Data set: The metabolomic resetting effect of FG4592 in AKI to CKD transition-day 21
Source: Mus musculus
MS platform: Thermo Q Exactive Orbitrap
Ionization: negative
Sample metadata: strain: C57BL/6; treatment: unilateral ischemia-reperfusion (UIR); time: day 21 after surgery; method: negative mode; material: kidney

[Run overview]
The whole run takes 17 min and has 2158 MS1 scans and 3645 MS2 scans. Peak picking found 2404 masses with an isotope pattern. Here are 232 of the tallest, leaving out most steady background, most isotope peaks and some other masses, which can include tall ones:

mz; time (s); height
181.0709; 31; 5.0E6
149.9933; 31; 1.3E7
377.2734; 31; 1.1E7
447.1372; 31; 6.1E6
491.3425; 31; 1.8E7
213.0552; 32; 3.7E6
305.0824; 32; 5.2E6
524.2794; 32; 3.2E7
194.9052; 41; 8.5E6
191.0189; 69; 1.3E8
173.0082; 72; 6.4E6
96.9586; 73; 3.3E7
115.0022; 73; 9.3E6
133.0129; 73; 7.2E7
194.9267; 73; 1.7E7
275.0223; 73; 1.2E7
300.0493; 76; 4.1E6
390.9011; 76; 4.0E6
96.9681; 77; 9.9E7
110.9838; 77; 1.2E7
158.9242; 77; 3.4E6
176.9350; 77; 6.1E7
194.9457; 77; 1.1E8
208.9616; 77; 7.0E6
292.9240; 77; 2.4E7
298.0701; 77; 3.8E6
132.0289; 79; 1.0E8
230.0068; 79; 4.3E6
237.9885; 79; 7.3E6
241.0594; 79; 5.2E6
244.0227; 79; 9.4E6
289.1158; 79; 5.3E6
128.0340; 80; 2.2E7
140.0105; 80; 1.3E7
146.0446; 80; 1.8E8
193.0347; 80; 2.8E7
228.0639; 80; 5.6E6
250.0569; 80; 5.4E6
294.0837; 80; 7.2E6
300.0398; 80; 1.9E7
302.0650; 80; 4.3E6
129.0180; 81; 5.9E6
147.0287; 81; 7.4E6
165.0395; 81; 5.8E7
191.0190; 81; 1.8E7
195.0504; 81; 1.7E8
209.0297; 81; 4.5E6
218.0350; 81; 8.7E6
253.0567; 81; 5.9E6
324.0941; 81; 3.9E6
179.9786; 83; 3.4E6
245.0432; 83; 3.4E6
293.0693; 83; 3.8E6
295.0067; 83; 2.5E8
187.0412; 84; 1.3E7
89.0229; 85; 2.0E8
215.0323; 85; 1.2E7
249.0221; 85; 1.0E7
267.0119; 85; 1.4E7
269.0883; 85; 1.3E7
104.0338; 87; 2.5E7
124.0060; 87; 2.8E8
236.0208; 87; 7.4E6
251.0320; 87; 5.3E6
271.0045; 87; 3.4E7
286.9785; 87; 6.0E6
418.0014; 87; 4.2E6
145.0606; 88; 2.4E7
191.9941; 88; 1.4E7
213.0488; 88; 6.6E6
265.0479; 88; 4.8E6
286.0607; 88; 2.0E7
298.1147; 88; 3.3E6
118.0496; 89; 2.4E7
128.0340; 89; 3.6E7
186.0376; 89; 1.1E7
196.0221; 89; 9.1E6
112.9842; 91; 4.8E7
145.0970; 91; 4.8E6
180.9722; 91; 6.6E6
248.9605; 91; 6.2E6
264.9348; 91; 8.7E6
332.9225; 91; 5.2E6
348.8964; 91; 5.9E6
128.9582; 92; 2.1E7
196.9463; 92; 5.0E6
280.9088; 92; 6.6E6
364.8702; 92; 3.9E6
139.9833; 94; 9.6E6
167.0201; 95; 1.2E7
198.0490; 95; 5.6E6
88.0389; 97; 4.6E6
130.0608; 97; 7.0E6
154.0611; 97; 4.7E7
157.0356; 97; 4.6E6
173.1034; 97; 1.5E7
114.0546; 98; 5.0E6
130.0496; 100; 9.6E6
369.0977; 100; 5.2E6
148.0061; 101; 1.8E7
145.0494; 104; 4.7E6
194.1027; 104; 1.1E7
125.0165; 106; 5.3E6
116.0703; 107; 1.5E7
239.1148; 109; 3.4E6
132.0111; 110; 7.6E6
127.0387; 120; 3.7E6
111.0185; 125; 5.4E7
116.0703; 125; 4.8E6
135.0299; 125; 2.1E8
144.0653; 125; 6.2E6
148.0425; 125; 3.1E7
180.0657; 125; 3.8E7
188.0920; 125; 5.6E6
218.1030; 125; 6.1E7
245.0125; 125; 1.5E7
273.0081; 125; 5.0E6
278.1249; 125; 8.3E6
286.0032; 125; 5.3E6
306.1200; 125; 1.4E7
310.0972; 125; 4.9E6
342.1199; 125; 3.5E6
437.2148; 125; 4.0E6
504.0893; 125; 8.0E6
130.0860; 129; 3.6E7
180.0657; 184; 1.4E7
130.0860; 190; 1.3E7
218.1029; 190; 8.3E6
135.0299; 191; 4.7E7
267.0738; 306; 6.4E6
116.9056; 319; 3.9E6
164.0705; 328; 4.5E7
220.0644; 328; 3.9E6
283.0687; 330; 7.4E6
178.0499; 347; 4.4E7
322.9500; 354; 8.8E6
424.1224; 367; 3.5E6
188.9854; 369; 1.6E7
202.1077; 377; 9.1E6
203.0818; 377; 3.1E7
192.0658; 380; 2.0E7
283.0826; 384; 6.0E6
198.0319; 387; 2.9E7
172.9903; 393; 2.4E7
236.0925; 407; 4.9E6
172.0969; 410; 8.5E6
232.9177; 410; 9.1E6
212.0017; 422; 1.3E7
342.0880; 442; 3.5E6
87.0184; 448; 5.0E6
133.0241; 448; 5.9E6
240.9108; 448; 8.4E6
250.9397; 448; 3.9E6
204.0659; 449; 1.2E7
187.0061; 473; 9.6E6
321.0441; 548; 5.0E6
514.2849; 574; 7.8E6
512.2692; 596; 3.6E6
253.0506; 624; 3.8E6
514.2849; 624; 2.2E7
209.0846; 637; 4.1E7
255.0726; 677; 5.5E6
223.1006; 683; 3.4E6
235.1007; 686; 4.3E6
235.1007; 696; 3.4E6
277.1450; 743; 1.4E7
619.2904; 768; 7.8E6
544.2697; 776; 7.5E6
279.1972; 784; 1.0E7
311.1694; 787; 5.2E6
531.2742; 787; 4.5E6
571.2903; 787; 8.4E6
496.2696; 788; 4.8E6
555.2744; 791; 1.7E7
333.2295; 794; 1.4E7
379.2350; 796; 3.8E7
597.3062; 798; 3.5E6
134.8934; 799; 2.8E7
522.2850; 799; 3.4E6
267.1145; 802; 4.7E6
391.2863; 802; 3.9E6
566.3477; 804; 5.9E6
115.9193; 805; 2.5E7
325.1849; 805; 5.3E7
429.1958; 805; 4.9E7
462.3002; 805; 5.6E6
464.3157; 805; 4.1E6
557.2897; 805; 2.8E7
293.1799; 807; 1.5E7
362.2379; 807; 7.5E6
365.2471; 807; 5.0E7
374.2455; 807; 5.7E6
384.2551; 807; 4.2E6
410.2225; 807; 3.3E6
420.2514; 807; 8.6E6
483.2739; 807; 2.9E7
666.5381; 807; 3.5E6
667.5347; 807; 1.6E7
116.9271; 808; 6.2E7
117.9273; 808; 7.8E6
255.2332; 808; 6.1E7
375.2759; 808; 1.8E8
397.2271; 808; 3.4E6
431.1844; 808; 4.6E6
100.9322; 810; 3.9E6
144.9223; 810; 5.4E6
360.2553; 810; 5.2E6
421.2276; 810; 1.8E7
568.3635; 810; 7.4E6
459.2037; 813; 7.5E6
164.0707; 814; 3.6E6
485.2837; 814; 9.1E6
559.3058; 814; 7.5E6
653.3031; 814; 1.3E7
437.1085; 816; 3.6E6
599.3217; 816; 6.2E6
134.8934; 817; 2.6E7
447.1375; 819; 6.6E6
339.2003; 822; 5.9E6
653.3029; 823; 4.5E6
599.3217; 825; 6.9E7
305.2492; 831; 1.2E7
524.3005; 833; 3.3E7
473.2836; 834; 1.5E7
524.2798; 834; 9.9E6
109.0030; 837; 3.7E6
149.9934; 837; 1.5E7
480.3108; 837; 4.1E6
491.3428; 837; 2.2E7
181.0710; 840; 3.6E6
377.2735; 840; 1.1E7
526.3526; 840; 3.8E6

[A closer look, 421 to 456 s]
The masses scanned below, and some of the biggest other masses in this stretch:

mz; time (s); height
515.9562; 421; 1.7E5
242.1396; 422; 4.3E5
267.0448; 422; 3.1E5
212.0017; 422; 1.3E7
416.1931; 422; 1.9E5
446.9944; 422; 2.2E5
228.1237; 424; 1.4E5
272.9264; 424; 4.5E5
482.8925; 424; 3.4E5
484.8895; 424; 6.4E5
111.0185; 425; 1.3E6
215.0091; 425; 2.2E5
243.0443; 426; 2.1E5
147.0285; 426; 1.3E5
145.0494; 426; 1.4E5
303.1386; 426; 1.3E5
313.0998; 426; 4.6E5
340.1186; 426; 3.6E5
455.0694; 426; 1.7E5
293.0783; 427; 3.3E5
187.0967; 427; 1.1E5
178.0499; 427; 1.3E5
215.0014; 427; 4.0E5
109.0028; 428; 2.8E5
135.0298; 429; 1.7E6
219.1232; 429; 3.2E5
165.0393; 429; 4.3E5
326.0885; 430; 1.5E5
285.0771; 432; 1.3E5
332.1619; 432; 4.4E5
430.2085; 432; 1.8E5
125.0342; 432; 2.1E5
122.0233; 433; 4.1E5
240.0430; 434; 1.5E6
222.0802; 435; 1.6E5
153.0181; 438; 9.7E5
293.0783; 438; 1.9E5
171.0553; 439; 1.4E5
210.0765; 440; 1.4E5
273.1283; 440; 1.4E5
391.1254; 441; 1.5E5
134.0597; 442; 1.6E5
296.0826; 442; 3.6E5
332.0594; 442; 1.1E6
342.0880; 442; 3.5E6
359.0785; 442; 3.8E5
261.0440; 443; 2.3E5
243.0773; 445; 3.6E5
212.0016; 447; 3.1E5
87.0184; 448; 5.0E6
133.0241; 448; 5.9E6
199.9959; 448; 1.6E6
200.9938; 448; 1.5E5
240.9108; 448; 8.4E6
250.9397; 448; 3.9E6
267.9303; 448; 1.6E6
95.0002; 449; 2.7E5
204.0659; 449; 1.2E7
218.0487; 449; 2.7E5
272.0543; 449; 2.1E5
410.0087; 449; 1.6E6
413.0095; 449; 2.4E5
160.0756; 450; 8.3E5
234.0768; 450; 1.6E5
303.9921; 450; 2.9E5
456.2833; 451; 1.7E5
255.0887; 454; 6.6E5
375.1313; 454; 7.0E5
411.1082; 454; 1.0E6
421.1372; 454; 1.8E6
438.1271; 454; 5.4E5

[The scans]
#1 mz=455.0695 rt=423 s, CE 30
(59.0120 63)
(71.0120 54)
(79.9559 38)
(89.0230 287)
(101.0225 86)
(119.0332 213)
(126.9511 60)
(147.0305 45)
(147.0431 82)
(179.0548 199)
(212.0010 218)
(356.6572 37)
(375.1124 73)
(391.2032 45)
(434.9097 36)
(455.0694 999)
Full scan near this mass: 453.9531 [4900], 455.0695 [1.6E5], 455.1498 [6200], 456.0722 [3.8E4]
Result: Mass differences fit SO3 to 375.1124. By mass alone: 89.0230 C3H5O3-, 71.0120 C3H3O2-, 59.0120 C2H3O2-. Often a marker: 89.0230 (lactate); isomers are possible. No formula scored well. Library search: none.

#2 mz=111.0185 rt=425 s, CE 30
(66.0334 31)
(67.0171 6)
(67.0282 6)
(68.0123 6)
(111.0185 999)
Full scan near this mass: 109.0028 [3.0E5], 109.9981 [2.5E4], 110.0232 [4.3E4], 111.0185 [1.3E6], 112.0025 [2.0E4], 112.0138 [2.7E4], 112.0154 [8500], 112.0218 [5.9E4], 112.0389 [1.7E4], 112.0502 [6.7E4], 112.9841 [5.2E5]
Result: Ion C4H3N2O2-, likely [M-H]- of C4H4N2O2; structure open.

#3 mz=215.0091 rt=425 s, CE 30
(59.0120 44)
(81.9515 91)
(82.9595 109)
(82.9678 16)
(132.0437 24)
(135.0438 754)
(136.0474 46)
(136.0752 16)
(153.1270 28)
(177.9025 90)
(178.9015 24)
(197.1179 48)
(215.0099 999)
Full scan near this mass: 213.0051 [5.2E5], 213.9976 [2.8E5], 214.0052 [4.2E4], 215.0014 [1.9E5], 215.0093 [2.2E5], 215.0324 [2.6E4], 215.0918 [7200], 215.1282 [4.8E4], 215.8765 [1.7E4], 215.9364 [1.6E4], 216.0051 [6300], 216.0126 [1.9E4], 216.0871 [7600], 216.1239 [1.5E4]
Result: Reads as inorganic or metal-containing ion. This scan alone may not settle the call. Confidence 0.78. The spectrum may be mixed.

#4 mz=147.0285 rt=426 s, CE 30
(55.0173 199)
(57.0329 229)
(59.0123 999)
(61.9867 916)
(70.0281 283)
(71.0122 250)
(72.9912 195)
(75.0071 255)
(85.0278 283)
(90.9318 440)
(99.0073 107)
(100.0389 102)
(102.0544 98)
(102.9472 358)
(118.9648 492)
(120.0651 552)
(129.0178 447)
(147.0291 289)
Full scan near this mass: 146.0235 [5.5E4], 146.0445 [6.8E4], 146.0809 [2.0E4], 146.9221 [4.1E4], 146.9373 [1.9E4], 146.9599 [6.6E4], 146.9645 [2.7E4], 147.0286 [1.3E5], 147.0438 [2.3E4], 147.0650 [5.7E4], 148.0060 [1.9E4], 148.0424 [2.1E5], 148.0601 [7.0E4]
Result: Tentative composition C5H7O5-. This scan alone may not settle the call. The spectrum may be mixed.

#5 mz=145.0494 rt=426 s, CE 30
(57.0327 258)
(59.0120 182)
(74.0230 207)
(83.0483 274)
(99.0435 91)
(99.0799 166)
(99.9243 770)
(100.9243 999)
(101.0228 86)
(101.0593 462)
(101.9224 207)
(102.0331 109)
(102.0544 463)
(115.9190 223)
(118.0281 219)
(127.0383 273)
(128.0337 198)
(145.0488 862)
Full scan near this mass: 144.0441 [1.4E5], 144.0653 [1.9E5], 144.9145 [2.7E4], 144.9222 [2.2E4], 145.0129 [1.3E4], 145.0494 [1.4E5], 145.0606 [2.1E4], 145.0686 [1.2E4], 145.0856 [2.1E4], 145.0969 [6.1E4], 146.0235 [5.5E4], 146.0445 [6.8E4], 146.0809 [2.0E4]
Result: Mass differences fit CO2 to 101.0593. By mass alone: 74.0230 C2H4NO2-, 59.0120 C2H3O2-, 57.0327 C3H5O-. Often a marker: 74.0230 (glycinate); isomers are possible. No formula scored well. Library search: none. The spectrum may be mixed.

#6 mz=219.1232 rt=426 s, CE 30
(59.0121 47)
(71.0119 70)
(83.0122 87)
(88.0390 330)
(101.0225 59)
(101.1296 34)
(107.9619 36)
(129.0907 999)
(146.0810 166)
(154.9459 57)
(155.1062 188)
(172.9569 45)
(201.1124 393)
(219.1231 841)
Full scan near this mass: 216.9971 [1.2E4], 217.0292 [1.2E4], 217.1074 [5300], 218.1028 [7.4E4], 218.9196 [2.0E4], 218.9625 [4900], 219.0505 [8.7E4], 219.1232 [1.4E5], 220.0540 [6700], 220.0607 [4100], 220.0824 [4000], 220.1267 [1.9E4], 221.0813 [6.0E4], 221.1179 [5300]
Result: The ion is C10H19O5-. Confidence 1.00.
Peak formulas, by exact mass:
- 219.1231 = C10H19O5- (precursor)
- 201.1124 = C10H17O4- (loss of H2O)
- 155.1062 = C9H15O2- (loss of CH2O2 + H2O)
- 129.0907 = C7H13O2- (loss of C3H6O3)
- 101.0225 = C4H5O3-
- 83.0122 = C4H3O2-
- 71.0119 = C3H3O2-
- 59.0121 = C2H3O2-

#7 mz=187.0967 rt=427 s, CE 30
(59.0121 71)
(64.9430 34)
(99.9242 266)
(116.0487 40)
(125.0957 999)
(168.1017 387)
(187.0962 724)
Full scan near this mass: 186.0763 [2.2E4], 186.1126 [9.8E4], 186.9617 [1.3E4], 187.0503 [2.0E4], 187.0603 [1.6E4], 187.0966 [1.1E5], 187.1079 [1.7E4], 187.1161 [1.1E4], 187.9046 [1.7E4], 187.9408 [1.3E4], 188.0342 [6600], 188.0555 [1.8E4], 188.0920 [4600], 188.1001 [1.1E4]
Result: [M-H]- of C9H16O4; best candidate, uncertain: Azelaic acid, O=C(O)CCCCCCCC(=O)O. Confidence 0.53. Likely class: Fatty Acyls.
Possible structures for C9H16O4 [M-H]- (probability):
- Azelaic acid, O=C(O)CCCCCCCC(=O)O, p=53%
- 3-ethylheptanedioic acid, CCC(CCCC(=O)O)CC(=O)O, p=6%
- 3,4-dimethylheptanedioic acid, CC(CCC(=O)O)C(C)CC(=O)O, p=5%
- something else, p=36%
Peak formulas, by exact mass:
- 187.0962 = C9H15O4- (precursor)
- 125.0957 = C8H13O- (loss of CH2O3)
- 59.0121 = C2H3O2-

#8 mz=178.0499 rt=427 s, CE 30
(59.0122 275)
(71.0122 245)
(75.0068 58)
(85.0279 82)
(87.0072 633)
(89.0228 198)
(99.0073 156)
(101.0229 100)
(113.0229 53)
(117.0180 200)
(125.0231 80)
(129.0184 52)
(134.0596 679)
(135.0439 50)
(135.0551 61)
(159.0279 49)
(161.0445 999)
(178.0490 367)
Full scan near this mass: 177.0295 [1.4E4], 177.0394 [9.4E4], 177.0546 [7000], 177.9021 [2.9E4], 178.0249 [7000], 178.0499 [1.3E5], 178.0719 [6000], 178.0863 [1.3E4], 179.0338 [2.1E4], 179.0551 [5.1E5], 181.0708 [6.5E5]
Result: Mass differences fit CO2 to 134.0596. By mass alone: 71.0122 C3H3O2-, 59.0122 C2H3O2-. No formula scored well. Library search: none.

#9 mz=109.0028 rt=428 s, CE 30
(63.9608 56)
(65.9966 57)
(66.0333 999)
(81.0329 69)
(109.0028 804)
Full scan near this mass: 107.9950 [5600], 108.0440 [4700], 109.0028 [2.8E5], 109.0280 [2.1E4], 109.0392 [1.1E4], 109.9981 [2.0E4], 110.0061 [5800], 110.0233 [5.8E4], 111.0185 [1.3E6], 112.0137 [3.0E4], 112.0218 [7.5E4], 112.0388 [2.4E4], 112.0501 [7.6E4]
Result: Tentative composition C4HN2O2-. May be an in-source fragment.

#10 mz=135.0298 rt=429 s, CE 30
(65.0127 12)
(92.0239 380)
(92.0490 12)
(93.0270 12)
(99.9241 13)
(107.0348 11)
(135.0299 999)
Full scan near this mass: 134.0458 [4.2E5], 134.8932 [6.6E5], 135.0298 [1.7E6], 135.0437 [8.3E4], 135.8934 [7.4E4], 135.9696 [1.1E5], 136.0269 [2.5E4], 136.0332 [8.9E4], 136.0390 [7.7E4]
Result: The ion is C5H3N4O-. This scan alone may not settle the call. Confidence 0.90.
Peak formulas, by exact mass:
- 135.0299 = C5H3N4O- (precursor)
- 92.0239 = C4H2N3- (loss of HNCO)

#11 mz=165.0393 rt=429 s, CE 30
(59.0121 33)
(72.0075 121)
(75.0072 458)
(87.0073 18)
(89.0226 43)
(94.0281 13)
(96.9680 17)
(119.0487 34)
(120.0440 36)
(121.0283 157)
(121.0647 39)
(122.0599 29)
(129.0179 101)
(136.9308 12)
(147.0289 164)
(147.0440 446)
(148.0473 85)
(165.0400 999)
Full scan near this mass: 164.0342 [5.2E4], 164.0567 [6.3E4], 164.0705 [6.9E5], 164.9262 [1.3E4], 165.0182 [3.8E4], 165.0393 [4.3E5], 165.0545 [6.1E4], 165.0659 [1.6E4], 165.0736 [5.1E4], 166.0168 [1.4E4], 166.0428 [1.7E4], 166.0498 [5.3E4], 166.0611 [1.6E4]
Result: The ion is C5H9O6-.

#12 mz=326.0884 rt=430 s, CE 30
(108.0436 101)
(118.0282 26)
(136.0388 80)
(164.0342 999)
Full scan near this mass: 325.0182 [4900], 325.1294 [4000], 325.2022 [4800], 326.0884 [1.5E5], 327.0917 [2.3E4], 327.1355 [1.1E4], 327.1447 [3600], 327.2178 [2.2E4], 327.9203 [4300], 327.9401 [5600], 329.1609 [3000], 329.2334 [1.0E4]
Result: [M-H]- of HBOA + O-Hex (C14H17NO8); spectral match. O=C1Nc2ccccc2OC1OC1OC(CO)C(O)C(O)C1O No standard was run, so an isomer is possible. Class: Organic oxygen compounds > Organooxygen compounds.
Peak formulas, by exact mass:
- 164.0342 = C8H6NO3-
- 136.0388 = C7H6NO2-
- 118.0282 = C7H4NO-
- 108.0436 = C6H6NO-

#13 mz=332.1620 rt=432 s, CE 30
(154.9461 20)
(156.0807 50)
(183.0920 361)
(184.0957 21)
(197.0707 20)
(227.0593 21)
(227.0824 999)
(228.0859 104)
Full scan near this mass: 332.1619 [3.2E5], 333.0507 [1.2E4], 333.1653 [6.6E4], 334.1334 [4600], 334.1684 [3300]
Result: Tentative formulas, best first: C15H27NO5P- 0.75; C17H22N3O4- 0.25. Top candidate: [M-H]- of C15H28NO5P. If C15H27NO5P-: peaks explained: 227.0824 C11H16O3P-, 156.0807 C11H10N-. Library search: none.

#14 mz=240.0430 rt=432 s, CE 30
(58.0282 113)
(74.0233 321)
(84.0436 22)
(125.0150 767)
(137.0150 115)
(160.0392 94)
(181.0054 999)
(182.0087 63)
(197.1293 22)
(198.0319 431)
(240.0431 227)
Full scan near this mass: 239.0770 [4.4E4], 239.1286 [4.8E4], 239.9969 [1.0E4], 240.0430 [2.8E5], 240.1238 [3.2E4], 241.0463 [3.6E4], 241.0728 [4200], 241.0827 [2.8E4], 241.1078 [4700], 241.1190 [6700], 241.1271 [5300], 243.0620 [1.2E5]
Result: Ion C11H11ClNO3-, likely [M-H]- of C11H12ClNO3; structure open. Confidence 1.00. Likely class: Carboxylic acids and derivatives.
Possible structures for C11H12ClNO3 [M-H]- (probability):
- N-acetyl-4-chlorophenylalanine, CC(=O)NC(Cc1ccc(Cl)cc1)C(=O)O, p=17%
- 2-acetamido-3-(2-chlorophenyl)propanoic acid, CC(=O)NC(Cc1ccccc1Cl)C(=O)O, p=14%
- 2-acetamido-3-(3-chlorophenyl)propanoic acid, CC(=O)NC(Cc1cccc(Cl)c1)C(=O)O, p=4%
- something else, p=65%
Peak formulas, by exact mass:
- 240.0431 = C11H11ClNO3- (precursor)
- 198.0319 = C9H9ClNO2- (loss of C2H2O)
- 181.0054 = C9H6ClO2- (loss of C2H5NO)
- 160.0392 = C9H6NO2- (loss of C2H5ClO)
- 137.0150 = C8H6Cl-
- 125.0150 = C7H6Cl-
- 74.0233 = C2H4NO2-
- 58.0282 = C2H4NO-

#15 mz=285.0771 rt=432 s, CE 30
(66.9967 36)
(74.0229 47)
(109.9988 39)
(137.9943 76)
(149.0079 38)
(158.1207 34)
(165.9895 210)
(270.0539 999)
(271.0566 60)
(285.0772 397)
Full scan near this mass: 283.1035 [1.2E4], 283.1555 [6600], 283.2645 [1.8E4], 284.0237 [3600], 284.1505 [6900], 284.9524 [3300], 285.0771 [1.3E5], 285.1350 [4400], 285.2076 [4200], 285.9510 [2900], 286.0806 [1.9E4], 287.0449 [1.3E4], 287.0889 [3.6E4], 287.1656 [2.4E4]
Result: Reads as iron adduct ion (FeC13H20NONa-). Confidence 0.64.

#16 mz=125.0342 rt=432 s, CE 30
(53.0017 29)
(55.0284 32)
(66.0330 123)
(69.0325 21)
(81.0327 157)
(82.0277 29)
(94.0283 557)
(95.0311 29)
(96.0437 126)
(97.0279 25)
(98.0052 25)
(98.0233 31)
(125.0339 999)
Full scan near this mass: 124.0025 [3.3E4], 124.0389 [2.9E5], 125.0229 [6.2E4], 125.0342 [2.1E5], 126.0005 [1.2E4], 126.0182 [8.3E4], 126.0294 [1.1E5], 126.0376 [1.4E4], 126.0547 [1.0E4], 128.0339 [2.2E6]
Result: Ion C5H5N2O2-, likely [M-H]- of C5H6N2O2; structure open.

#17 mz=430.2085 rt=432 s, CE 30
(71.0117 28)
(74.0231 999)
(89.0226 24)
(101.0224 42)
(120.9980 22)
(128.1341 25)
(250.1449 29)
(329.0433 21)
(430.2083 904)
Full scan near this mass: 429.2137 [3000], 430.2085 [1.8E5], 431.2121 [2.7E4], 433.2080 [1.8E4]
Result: Tentative formulas, best first: C20H32NO9- 0.66. Top candidate: [M-H]- of C20H33NO9. If C20H32NO9-: fragments: 101.0224 C4H5O3-, 74.0231 C2H4NO2-. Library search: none.

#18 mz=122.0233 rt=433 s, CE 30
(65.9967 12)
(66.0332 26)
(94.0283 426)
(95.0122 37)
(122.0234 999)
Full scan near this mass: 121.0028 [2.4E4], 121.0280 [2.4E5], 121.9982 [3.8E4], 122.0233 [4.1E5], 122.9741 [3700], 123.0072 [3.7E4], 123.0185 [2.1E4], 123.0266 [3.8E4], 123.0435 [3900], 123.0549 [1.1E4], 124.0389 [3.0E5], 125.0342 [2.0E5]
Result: Ion C6H4NO2-, likely [M-H]- of C6H5NO2; structure open. Confidence 0.89.
Peak formulas, by exact mass:
- 122.0234 = C6H4NO2- (precursor)
- 95.0122 = C5H3O2- (loss of HCN)
- 94.0283 = C5H4NO- (loss of CO)
- 66.0332 = C4H4N- (loss of C2O2)

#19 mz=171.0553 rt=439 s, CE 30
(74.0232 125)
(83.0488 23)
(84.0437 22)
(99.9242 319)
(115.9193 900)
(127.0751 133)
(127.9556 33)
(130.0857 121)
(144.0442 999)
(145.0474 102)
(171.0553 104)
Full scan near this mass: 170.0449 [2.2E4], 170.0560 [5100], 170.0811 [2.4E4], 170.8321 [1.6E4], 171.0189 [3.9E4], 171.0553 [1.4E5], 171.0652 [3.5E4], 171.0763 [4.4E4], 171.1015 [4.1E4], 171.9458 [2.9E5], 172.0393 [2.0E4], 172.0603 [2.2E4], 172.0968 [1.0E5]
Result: Mass differences fit HCN to 144.0442. No formula scored well. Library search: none. The spectrum may be mixed.

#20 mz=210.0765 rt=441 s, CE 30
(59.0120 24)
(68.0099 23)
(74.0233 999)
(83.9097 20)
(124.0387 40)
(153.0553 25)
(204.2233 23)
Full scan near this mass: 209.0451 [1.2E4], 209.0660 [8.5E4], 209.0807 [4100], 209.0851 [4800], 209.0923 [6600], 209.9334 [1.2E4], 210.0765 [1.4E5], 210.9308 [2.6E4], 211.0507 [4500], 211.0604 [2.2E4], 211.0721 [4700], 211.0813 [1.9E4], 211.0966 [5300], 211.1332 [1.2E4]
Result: Tentative composition C10H12NO4-. Confidence 0.62.
Peak formulas, by exact mass:
- 124.0387 = C6H6NO2- (loss of C4H6O2)
- 74.0233 = C2H4NO2-

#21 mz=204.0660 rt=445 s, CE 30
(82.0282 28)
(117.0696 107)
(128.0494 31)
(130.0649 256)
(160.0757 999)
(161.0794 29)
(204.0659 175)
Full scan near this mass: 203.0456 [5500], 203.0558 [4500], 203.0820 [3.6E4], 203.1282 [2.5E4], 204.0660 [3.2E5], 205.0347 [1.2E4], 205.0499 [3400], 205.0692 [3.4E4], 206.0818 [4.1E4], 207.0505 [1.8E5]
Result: The ion is C11H10NO3-. Confidence 1.00.
Peak formulas, by exact mass:
- 204.0659 = C11H10NO3- (precursor)
- 160.0757 = C10H10NO- (loss of CO2)
- 130.0649 = C9H8N- (loss of C2H2O3)
- 117.0696 = C9H9- (loss of C2HNO3)

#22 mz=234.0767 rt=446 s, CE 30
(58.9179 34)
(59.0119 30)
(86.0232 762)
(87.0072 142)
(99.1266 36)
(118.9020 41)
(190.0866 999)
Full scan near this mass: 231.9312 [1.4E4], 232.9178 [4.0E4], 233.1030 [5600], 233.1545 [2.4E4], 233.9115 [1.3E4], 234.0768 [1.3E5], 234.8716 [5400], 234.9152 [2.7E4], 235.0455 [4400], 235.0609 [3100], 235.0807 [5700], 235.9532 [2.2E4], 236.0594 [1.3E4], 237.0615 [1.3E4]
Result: Ion C12H12NO4-, likely [M-H]- of C12H13NO4; structure open. Confidence 0.97. Likely class: Carboxylic acids and derivatives.
Possible structures for C12H13NO4 [M-H]- (probability):
- 2-(2-oxopropanoylamino)-3-phenylpropanoic acid, CC(=O)C(=O)NC(Cc1ccccc1)C(=O)O, p=29%
- 2-[[(2S)-oxirane-2-carbonyl]amino]-3-phenylpropanoic acid, O=C(O)C(Cc1ccccc1)NC(=O)C1CO1, p=5%
- 2-(2-carboxyethylideneamino)-3-phenylpropanoic acid, O=C(O)CC=NC(Cc1ccccc1)C(=O)O, p=4%
- something else, p=62%
Peak formulas, by exact mass:
- 190.0866 = C11H12NO2- (loss of CO2)
- 87.0072 = C3H3O3-
- 86.0232 = C3H4NO2-

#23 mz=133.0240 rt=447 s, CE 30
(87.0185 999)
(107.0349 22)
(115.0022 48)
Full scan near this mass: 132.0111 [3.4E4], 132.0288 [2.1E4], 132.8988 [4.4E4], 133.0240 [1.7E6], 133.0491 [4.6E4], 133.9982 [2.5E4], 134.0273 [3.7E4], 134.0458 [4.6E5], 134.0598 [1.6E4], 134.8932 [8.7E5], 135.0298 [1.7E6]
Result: The ion is best explained as C3H5N2O4-.
Peak formulas, by exact mass:
- 87.0185 = C2H3N2O2- (loss of CH2O2)

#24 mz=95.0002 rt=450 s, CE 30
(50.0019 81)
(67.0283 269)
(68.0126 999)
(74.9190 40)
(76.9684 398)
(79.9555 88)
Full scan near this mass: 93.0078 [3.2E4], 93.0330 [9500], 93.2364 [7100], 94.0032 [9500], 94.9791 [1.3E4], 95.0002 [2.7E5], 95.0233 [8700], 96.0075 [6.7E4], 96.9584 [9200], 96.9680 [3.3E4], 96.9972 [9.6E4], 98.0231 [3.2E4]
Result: No formula scored well. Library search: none.

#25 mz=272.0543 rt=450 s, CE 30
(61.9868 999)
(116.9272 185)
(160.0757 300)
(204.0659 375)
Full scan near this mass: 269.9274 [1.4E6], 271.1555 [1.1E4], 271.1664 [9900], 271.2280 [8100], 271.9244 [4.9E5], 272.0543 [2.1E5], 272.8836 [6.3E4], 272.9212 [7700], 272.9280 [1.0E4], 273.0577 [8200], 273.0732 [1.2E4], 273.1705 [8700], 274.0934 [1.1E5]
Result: Tentative formulas, best first: C14H10NO5- 0.88. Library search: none. The spectrum may be mixed.

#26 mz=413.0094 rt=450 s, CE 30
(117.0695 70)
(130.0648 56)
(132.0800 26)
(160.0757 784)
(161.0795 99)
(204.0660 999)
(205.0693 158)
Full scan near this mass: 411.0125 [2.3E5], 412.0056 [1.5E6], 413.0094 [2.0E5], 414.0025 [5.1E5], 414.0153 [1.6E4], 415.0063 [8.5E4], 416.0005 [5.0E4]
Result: Tentative formulas, best first: C15H13N2O8S2- 0.42. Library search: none.

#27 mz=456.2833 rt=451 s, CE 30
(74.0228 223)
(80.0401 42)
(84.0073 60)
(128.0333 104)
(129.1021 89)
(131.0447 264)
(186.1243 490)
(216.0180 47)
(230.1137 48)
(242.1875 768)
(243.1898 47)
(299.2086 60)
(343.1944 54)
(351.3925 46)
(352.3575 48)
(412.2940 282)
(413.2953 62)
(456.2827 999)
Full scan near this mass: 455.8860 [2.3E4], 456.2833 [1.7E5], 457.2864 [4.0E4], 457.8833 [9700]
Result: Mass differences fit CO2 to 412.2940. By mass alone: 84.0073 C3H2NO2-, 74.0228 C2H4NO2-. Often a marker: 74.0228 (glycinate); isomers are possible. Tentative formulas, best first: C26H38N3O4- 0.22. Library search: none.

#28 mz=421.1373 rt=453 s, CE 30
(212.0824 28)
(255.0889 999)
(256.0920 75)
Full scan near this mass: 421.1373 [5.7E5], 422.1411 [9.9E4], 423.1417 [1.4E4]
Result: The ion is C18H21N4O8-. Confidence 1.00. Likely class: Pteridines and derivatives.
Peak formulas, by exact mass:
- 255.0889 = C13H11N4O2-

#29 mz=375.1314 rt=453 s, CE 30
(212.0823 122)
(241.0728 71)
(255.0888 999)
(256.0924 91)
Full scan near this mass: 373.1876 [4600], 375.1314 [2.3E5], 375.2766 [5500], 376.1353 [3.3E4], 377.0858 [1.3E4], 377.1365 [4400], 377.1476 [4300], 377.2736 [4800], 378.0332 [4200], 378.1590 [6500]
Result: Comes out with scan 28, and the two masses fit one molecule, C17H20N4O6, as [M+HCOO]- there and [M-H]- here. Level 2: Riboflavin | C17H20N4O6 | [M-H]- | OC(C(O)CO)C(O)Cn1c2nc(=O)[nH]c(=O)c-2nc2cc(C)c(C)cc21. Class: Pteridines and derivatives.
Peak formulas, by exact mass:
- 255.0888 = C13H11N4O2- (piece *Cn1c2nc(=O)[nH]c(=O)c-2nc2cc(C)c(C)cc21)
- 241.0728 = C12H9N4O2- (piece *n1c2nc(=O)[nH]c(=O)c-2nc2cc(C)c(C)cc21)

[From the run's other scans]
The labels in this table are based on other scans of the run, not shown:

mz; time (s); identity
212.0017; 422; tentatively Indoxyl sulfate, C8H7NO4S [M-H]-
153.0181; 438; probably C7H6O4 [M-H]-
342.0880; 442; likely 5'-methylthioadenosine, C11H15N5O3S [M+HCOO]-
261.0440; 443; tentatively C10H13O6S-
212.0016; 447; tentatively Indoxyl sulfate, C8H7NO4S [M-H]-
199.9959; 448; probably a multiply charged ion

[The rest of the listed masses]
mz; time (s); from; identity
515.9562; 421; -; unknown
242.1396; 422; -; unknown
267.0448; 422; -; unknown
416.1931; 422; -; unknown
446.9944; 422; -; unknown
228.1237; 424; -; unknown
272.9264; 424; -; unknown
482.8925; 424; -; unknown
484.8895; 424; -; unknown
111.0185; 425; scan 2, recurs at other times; probably C4H4N2O2 [M-H]- (perhaps background, or a peak's tail)
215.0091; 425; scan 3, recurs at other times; probably an inorganic or metal-containing ion (perhaps background, or a peak's tail)
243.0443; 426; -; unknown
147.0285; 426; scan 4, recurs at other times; tentatively C5H7O5- (the spectrum may be mixed) (perhaps background, or a peak's tail)
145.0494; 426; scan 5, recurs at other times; unknown (perhaps background, or a peak's tail)
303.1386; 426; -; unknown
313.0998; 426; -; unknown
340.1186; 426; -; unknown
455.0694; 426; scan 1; unknown
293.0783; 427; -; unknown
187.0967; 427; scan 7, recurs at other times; tentatively Azelaic acid, C9H16O4 [M-H]- (perhaps background, or a peak's tail)
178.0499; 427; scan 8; unknown
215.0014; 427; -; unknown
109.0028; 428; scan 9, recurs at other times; tentatively C4HN2O2- (perhaps background, or a peak's tail)
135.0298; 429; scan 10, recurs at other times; probably C5H3N4O- (perhaps background, or a peak's tail)
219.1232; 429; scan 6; C10H19O5-
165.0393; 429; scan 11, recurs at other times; probably C5H9O6- (perhaps background, or a peak's tail)
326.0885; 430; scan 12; putatively HBOA + O-Hex or an isomer, C14H17NO8 [M-H]-
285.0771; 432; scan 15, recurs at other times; probably an iron adduct ion (perhaps background, or a peak's tail)
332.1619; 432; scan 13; unknown
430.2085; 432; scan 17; unknown
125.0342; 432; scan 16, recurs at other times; probably C5H6N2O2 [M-H]- (perhaps background, or a peak's tail)
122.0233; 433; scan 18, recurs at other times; probably C6H5NO2 [M-H]- (perhaps background, or a peak's tail)
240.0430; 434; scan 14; probably C11H12ClNO3 [M-H]-
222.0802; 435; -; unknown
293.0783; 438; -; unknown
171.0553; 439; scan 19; unknown
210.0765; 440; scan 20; tentatively C10H12NO4-
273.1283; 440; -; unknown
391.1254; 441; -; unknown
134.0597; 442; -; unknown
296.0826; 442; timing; probably [M-H]- of the molecule that gives 342.0880 (likely 5'-methylthioadenosine)
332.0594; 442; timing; probably [M+Cl]- of the molecule that gives 342.0880 (likely 5'-methylthioadenosine)
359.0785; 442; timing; probably [M+NO3]- of the molecule that gives 342.0880 (likely 5'-methylthioadenosine)
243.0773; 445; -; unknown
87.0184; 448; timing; probably an in-source fragment of the molecule that gives 133.0241 (C3H5N2O4-)
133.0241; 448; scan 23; C3H5N2O4-
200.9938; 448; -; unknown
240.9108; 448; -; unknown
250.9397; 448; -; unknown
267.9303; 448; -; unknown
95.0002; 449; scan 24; unknown
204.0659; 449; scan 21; C11H10NO3-
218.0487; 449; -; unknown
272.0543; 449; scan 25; unknown
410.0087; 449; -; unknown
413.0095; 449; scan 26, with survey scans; probably an isotope peak of 410.0087
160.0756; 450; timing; probably an in-source fragment of the molecule that gives 204.0659 (C11H10NO3-)
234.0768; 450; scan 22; probably C12H13NO4 [M-H]-
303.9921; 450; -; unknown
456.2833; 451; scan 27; unknown
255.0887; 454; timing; probably an in-source fragment of the molecule that gives 375.1313 (putatively Riboflavin)
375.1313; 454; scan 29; putatively Riboflavin, C17H20N4O6 [M-H]-
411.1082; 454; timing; probably [M+Cl]- of the molecule that gives 375.1313 (putatively Riboflavin)
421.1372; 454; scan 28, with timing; probably [M+HCOO]- of the molecule that gives 375.1313 (putatively Riboflavin)
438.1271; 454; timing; probably [M+NO3]- of the molecule that gives 375.1313 (putatively Riboflavin)

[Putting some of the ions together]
- At 442 s, 4 masses probably come from one molecule, likely 5'-methylthioadenosine (C11H15N5O3S): 342.0880 [M+HCOO]-, 296.0826 [M-H]-, 332.0594 [M+Cl]- and 359.0785 [M+NO3]-.
- At 454 s, 5 masses probably come from one molecule, putatively Riboflavin (C17H20N4O6): 375.1313 [M-H]-, 421.1372 [M+HCOO]-, 411.1082 [M+Cl]-, 438.1271 [M+NO3]- and 255.0887 fragment.